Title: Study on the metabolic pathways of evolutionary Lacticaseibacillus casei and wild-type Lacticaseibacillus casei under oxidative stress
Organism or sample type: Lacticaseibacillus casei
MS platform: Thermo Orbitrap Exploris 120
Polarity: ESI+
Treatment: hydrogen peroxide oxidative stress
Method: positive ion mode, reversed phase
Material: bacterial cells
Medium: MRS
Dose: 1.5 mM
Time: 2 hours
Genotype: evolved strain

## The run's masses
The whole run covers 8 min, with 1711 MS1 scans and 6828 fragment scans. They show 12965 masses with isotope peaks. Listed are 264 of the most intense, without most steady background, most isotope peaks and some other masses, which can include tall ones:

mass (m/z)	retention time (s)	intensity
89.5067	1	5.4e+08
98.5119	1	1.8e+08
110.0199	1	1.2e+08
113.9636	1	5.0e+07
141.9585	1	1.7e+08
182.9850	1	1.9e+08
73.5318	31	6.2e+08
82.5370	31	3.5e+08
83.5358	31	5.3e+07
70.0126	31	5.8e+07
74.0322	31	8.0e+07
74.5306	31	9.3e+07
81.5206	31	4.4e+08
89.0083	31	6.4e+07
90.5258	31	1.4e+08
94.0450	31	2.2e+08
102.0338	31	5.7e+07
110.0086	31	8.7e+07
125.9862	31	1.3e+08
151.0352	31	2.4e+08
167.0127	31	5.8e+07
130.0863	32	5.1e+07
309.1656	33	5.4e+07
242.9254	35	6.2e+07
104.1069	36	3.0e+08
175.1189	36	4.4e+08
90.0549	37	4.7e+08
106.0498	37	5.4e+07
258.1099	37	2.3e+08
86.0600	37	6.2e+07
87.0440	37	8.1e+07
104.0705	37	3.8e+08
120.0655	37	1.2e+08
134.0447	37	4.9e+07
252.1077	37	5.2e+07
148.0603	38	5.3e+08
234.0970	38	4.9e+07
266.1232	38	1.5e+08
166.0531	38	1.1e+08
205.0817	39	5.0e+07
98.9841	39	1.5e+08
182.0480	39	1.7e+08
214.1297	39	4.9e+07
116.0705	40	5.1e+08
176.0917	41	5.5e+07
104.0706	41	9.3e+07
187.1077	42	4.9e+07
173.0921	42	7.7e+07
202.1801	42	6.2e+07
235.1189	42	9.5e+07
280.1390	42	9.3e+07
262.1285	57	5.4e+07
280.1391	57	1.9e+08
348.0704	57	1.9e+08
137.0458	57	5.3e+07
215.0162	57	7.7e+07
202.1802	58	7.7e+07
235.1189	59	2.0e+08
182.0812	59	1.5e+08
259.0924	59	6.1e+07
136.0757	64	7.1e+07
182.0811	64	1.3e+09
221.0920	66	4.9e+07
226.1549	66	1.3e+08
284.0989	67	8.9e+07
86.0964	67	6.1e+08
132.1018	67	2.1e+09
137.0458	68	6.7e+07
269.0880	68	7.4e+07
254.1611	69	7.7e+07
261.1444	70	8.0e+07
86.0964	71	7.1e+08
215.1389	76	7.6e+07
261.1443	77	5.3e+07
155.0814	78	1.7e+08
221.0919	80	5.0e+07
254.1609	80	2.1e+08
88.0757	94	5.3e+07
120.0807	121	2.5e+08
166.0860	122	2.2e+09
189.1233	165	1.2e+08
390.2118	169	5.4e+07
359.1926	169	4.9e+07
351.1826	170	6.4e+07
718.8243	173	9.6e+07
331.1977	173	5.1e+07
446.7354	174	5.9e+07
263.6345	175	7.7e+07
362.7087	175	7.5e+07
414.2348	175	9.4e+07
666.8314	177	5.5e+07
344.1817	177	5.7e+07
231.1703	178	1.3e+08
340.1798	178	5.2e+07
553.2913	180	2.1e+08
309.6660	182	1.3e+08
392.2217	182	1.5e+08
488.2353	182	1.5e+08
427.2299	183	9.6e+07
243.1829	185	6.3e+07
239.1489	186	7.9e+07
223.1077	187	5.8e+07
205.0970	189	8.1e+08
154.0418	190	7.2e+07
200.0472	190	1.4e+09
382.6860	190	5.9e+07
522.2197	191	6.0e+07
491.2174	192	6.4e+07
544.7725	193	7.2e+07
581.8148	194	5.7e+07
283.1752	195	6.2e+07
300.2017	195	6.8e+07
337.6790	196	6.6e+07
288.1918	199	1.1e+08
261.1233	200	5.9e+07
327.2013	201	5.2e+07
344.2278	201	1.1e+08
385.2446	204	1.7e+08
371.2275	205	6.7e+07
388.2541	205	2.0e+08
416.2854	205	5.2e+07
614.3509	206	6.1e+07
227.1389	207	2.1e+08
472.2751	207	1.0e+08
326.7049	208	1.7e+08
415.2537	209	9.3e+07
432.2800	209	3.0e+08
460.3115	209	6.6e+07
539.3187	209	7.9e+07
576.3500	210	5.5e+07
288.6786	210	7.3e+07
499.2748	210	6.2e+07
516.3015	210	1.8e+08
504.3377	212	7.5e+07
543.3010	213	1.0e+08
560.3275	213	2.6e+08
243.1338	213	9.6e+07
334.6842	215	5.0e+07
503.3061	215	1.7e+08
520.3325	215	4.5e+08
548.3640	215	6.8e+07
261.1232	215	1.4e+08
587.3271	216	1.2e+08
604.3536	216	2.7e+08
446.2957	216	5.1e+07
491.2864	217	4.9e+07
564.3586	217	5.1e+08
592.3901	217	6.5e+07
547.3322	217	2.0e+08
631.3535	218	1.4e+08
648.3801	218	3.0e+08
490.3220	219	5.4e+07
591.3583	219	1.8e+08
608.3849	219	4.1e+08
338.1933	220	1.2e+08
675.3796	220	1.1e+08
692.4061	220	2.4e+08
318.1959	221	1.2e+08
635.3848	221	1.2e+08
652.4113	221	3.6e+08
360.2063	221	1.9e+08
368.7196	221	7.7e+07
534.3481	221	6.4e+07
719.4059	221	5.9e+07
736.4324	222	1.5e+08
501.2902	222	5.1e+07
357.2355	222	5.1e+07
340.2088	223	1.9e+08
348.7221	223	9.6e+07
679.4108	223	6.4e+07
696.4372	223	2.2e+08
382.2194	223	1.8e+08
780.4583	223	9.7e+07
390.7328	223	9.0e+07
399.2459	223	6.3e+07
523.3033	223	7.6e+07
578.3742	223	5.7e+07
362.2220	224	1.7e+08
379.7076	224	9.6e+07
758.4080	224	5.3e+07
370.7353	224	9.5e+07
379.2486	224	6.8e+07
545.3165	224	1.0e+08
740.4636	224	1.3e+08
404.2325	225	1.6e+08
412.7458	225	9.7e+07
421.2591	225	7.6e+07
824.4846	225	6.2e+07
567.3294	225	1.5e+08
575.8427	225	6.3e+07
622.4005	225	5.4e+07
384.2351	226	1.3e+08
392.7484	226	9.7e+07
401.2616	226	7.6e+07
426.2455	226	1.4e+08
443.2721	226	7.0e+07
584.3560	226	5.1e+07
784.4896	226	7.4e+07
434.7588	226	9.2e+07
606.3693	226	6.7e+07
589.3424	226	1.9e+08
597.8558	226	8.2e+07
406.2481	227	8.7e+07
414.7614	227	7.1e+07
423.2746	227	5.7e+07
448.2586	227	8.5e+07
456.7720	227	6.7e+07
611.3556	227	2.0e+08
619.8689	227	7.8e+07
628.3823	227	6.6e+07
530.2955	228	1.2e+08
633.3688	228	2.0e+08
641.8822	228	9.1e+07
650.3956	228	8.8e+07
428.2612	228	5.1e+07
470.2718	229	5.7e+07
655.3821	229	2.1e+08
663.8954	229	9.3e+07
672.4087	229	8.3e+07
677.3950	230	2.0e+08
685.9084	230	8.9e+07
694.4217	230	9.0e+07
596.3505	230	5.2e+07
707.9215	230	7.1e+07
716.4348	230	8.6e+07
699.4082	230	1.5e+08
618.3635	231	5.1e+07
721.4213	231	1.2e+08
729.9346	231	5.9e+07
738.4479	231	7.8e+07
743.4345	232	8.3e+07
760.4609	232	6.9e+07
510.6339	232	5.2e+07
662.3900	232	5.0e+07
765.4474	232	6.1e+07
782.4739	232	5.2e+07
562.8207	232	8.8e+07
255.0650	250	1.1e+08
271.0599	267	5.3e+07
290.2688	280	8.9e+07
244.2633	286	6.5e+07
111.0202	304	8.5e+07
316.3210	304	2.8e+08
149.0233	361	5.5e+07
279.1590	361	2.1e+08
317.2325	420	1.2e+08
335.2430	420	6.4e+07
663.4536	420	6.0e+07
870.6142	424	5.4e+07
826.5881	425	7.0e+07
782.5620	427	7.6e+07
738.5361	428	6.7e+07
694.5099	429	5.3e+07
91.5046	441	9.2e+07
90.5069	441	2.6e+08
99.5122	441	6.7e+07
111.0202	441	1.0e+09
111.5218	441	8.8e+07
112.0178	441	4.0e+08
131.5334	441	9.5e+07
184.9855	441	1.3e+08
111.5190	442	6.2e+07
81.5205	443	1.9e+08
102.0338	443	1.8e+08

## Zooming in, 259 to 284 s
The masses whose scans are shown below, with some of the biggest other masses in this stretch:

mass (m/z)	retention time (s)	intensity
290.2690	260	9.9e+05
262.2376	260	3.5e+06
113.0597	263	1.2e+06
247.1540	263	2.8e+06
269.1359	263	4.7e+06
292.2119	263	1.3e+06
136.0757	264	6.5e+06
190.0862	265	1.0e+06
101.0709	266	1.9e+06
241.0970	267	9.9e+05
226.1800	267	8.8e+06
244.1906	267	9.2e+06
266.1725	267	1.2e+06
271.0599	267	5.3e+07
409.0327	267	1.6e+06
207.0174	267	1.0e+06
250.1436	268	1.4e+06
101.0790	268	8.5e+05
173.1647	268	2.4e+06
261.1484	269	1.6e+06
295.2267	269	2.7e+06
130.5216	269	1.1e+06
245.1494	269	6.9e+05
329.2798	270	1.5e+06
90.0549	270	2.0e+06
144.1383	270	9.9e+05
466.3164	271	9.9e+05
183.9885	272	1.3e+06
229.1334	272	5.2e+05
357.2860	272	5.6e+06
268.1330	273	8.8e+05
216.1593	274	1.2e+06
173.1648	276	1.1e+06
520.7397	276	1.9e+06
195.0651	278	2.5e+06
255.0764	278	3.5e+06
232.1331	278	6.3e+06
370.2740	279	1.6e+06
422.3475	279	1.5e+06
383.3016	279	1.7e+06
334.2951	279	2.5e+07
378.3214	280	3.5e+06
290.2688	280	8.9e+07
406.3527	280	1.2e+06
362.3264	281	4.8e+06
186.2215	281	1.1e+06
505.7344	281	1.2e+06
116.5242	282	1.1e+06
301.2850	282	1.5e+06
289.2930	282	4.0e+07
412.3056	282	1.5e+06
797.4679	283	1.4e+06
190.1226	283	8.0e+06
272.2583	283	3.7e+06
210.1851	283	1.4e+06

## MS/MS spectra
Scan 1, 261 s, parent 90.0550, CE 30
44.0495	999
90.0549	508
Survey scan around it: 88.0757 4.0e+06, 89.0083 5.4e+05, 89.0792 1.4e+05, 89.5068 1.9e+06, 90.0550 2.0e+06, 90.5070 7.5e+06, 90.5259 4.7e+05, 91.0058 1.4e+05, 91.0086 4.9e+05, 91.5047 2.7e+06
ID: [M+H]+ of C3H7NO2; best candidate, uncertain: Alanine, CC(N)C(=O)O. Likely class: Carboxylic acids and derivatives. The spectrum may be mixed.
Chance of each structure for C3H7NO2 [M+H]+:
Alanine, CC(N)C(=O)O: 0.51
Sarcosine, CNCC(=O)O: 0.13
not listed: 0.36

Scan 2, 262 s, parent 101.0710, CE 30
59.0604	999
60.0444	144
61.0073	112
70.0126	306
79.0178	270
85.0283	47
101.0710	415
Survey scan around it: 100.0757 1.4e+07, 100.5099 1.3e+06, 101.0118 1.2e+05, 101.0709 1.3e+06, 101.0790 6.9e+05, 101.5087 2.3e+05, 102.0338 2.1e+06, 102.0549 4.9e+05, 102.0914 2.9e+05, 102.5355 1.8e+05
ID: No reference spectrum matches. No formula scored well. Neutral losses: C2H2O to 59.0604. Fragments with one fitting formula: 60.0444 C2H6NO+, 59.0604 C2H7N2+. The spectrum may be mixed.

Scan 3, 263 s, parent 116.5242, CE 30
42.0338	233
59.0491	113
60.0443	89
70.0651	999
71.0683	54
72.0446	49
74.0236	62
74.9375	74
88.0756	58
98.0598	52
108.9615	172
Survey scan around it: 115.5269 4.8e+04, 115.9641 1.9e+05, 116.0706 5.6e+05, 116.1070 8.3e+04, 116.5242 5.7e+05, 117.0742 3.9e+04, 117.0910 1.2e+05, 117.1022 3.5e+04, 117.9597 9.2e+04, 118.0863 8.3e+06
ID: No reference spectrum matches. No formula scored well. The spectrum may be mixed.

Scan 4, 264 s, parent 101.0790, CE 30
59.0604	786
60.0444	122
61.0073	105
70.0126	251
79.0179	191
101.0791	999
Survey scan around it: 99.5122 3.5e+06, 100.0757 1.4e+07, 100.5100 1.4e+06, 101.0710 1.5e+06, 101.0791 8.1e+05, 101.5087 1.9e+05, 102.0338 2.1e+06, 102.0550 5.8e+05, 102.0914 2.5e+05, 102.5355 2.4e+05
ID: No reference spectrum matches. No formula scored well. The spectrum may be mixed.

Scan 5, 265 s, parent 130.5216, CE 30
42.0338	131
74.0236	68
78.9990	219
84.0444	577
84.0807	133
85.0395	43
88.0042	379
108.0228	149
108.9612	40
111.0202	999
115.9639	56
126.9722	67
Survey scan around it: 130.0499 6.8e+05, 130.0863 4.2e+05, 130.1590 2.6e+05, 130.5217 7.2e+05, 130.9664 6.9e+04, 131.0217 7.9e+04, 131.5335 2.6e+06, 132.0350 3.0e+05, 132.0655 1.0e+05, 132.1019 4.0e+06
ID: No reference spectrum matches. No formula scored well. The spectrum may be mixed.

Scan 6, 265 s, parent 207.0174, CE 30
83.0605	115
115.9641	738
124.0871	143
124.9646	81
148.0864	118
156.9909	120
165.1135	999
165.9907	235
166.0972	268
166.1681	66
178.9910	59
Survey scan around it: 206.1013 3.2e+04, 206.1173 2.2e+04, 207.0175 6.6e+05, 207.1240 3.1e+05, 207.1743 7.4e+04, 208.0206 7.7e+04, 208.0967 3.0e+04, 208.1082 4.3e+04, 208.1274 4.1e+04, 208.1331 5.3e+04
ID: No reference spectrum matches. No formula scored well. Fragments with one fitting formula: 83.0605 C4H7N2+.

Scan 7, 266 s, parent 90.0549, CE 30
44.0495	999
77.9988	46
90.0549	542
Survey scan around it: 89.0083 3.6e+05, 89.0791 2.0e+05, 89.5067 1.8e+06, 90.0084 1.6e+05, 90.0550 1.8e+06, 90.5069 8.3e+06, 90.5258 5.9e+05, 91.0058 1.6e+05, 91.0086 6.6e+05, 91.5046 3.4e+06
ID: Likely formula C3H7NO2 ([M+H]+, ion C3H8NO2+). Likely class: Carboxylic acids and derivatives.
Chance of each structure for C3H7NO2 [M+H]+:
Alanine, CC(N)C(=O)O: 0.43
Sarcosine, CNCC(=O)O: 0.06
beta-Alanine, NCCC(=O)O: 0.05
not listed: 0.46

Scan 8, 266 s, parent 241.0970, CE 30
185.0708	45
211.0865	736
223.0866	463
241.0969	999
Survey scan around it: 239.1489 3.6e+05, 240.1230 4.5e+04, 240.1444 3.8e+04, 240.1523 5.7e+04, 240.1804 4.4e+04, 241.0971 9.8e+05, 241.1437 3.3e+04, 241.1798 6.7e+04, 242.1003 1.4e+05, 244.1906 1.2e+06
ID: Assigned product ions: 223.0866 C14H11N2O+, 211.0865 C13H11N2O+. Likely formula C14H12N2O2 ([M+H]+, ion C14H13N2O2+).
Chance of each structure for C14H12N2O2 [M+H]+:
3-hydroxy-1-(9H-pyrido[3,4-b]indol-1-yl)propan-1-one, O=C(CCO)c1nccc2c1[nH]c1ccccc12 (in silico): 0.21
not listed: 0.79

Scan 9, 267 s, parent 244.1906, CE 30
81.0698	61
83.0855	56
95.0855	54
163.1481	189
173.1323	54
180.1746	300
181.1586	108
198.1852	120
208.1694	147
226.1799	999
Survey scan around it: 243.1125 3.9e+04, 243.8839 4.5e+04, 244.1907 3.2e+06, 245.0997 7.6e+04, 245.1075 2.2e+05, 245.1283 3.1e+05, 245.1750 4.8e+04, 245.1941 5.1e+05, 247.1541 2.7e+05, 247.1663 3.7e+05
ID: Likely formula C13H25NO3 ([M+H]+, ion C13H26NO3+). Likely class: Fatty Acyls.
Chance of each structure for C13H25NO3 [M+H]+:
13-amino-13-oxotridecanoic acid, NC(=O)CCCCCCCCCCCC(=O)O (in silico): 0.21
not listed: 0.79

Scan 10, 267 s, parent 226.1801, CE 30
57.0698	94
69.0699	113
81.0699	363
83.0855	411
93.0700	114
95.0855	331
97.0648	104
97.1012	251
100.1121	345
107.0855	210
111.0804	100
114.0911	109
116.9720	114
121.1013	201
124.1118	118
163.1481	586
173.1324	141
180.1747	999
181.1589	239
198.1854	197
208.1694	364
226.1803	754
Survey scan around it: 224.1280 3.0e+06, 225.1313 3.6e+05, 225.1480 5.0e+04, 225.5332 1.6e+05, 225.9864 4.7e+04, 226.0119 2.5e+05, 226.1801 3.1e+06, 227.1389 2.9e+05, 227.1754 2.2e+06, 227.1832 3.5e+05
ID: Comes out with scan 9, and the two masses fit one molecule, C13H25NO3, as [M+H]+ there and [M+H-H2O]+ here. The ion is then C13H24NO2+.

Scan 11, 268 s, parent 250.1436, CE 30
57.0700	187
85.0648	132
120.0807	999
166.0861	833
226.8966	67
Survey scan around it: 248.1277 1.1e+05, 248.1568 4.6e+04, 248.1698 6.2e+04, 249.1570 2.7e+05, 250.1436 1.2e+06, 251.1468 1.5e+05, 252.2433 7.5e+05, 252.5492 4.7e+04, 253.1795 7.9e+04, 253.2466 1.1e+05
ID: Fragment formulas: 166.0861 C9H12NO2+, 120.0807 C8H10N+, 85.0648 C5H9O+, 57.0700 C4H9+. The ion is C14H20NO3+. Likely class: Carboxylic acids and derivatives.

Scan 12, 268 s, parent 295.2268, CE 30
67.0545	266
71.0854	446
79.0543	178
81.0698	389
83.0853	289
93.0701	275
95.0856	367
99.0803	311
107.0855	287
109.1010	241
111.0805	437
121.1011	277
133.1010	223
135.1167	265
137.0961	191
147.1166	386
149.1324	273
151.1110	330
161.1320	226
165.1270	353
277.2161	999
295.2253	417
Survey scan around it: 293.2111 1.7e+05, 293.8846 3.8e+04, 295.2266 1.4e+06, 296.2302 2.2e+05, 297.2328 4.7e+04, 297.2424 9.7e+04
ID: The ion is C18H31O3+.

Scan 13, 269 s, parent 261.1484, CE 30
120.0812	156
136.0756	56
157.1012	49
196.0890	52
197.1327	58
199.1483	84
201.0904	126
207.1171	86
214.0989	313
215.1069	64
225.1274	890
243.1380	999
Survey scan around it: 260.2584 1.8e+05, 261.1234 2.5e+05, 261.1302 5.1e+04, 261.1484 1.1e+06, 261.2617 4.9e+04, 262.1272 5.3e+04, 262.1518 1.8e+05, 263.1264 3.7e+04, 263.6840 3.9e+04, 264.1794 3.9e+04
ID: The ion is best explained as C16H21O3+.

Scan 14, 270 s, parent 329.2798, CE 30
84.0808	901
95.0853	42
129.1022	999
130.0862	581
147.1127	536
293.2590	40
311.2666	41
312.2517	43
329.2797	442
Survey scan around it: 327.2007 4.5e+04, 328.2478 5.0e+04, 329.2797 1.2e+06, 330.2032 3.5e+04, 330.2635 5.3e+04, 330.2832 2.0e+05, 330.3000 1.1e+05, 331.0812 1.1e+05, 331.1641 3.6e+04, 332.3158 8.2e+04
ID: Fragments: 130.0862 C6H12NO2+, 129.1022 C6H13N2O+, 84.0808 C5H10N+. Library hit: Lys-C12:0; C18H36N2O3; [M+H]+; CCCCCCCCCCCC(=O)NC(CCCCN)C(=O)O. Branching and double-bond position are not determined by this spectrum. Compound class: Organic acids and derivatives > Carboxylic acids and derivatives.

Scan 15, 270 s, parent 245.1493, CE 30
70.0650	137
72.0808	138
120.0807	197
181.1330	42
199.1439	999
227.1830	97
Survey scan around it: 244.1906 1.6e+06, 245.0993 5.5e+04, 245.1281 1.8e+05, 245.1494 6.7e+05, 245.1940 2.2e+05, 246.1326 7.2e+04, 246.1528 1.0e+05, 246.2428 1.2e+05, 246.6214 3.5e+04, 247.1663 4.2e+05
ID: Likely formula C11H20N2O4 ([M+H]+, ion C11H21N2O4+). Likely class: Carboxylic acids and derivatives.

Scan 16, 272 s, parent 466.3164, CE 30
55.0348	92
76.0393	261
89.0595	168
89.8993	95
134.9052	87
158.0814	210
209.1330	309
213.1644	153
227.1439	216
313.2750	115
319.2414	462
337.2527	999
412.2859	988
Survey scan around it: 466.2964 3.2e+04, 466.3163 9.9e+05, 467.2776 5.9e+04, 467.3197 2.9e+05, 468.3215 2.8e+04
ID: Assigned ions: 337.2527 C24H33O+, 319.2414 C24H31+, 209.1330 C16H17+. Putatively glycocholic acid (C26H43NO6, [M+H]+): CC(CCC(=O)NCC(=O)O)C1CCC2C3C(O)CC4CC(O)CCC4(C)C3CC(O)C12C A positional isomer or stereoisomer could give the same spectrum. Compound class: Lipids and lipid-like molecules > Steroids and steroid derivatives.

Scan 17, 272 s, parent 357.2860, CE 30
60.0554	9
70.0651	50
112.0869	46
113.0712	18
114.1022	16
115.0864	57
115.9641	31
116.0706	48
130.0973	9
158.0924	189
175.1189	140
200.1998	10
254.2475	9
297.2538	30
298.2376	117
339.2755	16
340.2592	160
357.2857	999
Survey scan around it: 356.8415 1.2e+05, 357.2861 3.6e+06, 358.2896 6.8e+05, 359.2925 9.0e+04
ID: Fragments: 340.2592 C18H34N3O3+, 158.0924 C6H12N3O2+. Level 2: Arg-C12:0 | C18H36N4O3 | [M+H]+ | C(CCCCCCCC)CCC(=O)NC(CCCNC(=N)N)C(=O)O Branching and double-bond position are not determined by this spectrum. Compound class: Carboxylic acids and derivatives.

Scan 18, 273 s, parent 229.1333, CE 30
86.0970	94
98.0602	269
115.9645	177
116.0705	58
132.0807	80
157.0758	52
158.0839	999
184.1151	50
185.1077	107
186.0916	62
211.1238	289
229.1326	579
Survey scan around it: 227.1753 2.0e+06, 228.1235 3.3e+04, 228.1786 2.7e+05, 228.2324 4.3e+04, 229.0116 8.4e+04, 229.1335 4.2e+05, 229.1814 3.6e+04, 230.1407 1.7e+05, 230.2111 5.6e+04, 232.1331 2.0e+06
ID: Likely formula C14H16N2O ([M+H]+, ion C14H17N2O+). Likely class: Indoles and derivatives.

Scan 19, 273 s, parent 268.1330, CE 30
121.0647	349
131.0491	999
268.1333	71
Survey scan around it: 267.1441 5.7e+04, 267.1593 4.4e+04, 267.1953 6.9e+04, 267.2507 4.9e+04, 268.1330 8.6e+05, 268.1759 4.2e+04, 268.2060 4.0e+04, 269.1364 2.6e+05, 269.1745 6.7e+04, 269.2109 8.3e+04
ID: The ion is C17H18NO2+. Likely class: Cinnamic acids and derivatives.

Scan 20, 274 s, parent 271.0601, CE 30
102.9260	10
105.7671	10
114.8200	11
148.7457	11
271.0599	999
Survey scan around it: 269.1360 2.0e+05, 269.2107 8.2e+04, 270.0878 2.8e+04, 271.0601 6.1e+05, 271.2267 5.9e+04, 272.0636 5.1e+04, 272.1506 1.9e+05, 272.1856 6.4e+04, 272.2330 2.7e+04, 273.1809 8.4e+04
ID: Ion formula probably C15H11O5+. A better scan would help confirm this.

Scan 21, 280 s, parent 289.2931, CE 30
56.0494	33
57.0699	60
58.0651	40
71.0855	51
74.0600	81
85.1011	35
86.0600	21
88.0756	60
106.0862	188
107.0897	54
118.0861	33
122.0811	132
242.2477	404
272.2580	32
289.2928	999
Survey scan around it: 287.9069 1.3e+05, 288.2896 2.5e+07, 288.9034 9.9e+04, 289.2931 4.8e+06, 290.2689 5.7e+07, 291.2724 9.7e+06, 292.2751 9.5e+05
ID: The ion is C17H38NO2+. The selected precursor is its M+1 isotope peak.

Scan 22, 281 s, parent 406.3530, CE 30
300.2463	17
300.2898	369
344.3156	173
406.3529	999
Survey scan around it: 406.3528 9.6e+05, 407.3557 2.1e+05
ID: Peaks explained: 344.3156 C20H42NO3+, 300.2898 C18H38NO2+. [M+H]+ of C22H47NO5; a weak lead is CCCCCCCCCCCCN(CCOCCO)CCOCCOCCO or something close to it.

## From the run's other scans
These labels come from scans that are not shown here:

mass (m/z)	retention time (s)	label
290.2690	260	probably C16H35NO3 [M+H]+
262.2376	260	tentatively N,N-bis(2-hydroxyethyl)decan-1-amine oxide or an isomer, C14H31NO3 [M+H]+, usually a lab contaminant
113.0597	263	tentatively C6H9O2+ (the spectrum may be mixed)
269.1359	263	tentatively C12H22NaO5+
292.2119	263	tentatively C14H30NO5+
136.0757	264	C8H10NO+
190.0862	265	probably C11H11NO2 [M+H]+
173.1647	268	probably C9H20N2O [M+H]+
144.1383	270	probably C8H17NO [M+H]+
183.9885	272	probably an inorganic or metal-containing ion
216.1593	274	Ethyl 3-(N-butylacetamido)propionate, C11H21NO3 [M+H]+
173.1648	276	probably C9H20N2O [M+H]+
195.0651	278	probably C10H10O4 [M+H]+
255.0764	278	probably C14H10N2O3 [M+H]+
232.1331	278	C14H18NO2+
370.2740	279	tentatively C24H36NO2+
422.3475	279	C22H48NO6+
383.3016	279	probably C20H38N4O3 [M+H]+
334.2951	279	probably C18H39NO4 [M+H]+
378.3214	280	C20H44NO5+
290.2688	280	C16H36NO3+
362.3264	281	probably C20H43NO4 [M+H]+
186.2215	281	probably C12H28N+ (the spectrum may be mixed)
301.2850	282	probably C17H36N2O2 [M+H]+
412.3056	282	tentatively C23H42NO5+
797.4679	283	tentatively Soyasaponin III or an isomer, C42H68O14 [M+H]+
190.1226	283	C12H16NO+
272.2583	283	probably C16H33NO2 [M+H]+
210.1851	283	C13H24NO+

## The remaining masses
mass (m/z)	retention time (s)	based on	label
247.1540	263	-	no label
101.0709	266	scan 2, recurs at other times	no label (perhaps background, or a peak's tail)
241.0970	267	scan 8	probably C14H12N2O2 [M+H]+
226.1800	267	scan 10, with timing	probably [M+H-H2O]+ of the molecule that gives 244.1906 (C13H25NO3)
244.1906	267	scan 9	probably C13H25NO3 [M+H]+
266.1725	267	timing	probably [M+Na]+ of the molecule that gives 244.1906 (C13H25NO3)
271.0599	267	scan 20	tentatively C15H11O5+
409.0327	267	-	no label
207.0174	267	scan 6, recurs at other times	no label (perhaps background, or a peak's tail)
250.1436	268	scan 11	C14H20NO3+
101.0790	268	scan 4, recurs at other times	no label (perhaps background, or a peak's tail)
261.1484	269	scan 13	C16H21O3+
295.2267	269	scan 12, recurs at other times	C18H31O3+ (perhaps background, or a peak's tail)
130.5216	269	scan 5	no label
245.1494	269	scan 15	probably C11H20N2O4 [M+H]+
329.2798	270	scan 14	putatively Lys-C12:0 or an isomer, C18H36N2O3 [M+H]+
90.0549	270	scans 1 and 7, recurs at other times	tentatively Alanine, C3H7NO2 [M+H]+ (the spectrum may be mixed) (perhaps background, or a peak's tail)
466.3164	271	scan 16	putatively glycocholic acid, C26H43NO6 [M+H]+
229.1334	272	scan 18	probably C14H16N2O [M+H]+
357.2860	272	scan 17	putatively Arg-C12:0 or an isomer, C18H36N4O3 [M+H]+
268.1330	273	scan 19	C17H18NO2+
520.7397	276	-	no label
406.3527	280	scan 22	tentatively CCCCCCCCCCCCN(CCOCCO)CCOCCOCCO or an isomer, C22H47NO5 [M+H]+, usually a lab contaminant
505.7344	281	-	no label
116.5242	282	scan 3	no label
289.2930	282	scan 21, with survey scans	probably an isotope peak of 288.2895

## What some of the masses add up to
- At 267 s, 3 masses probably come from one molecule, C13H25NO3: 244.1906 [M+H]+, 266.1725 [M+Na]+ and 226.1800 [M+H-H2O]+.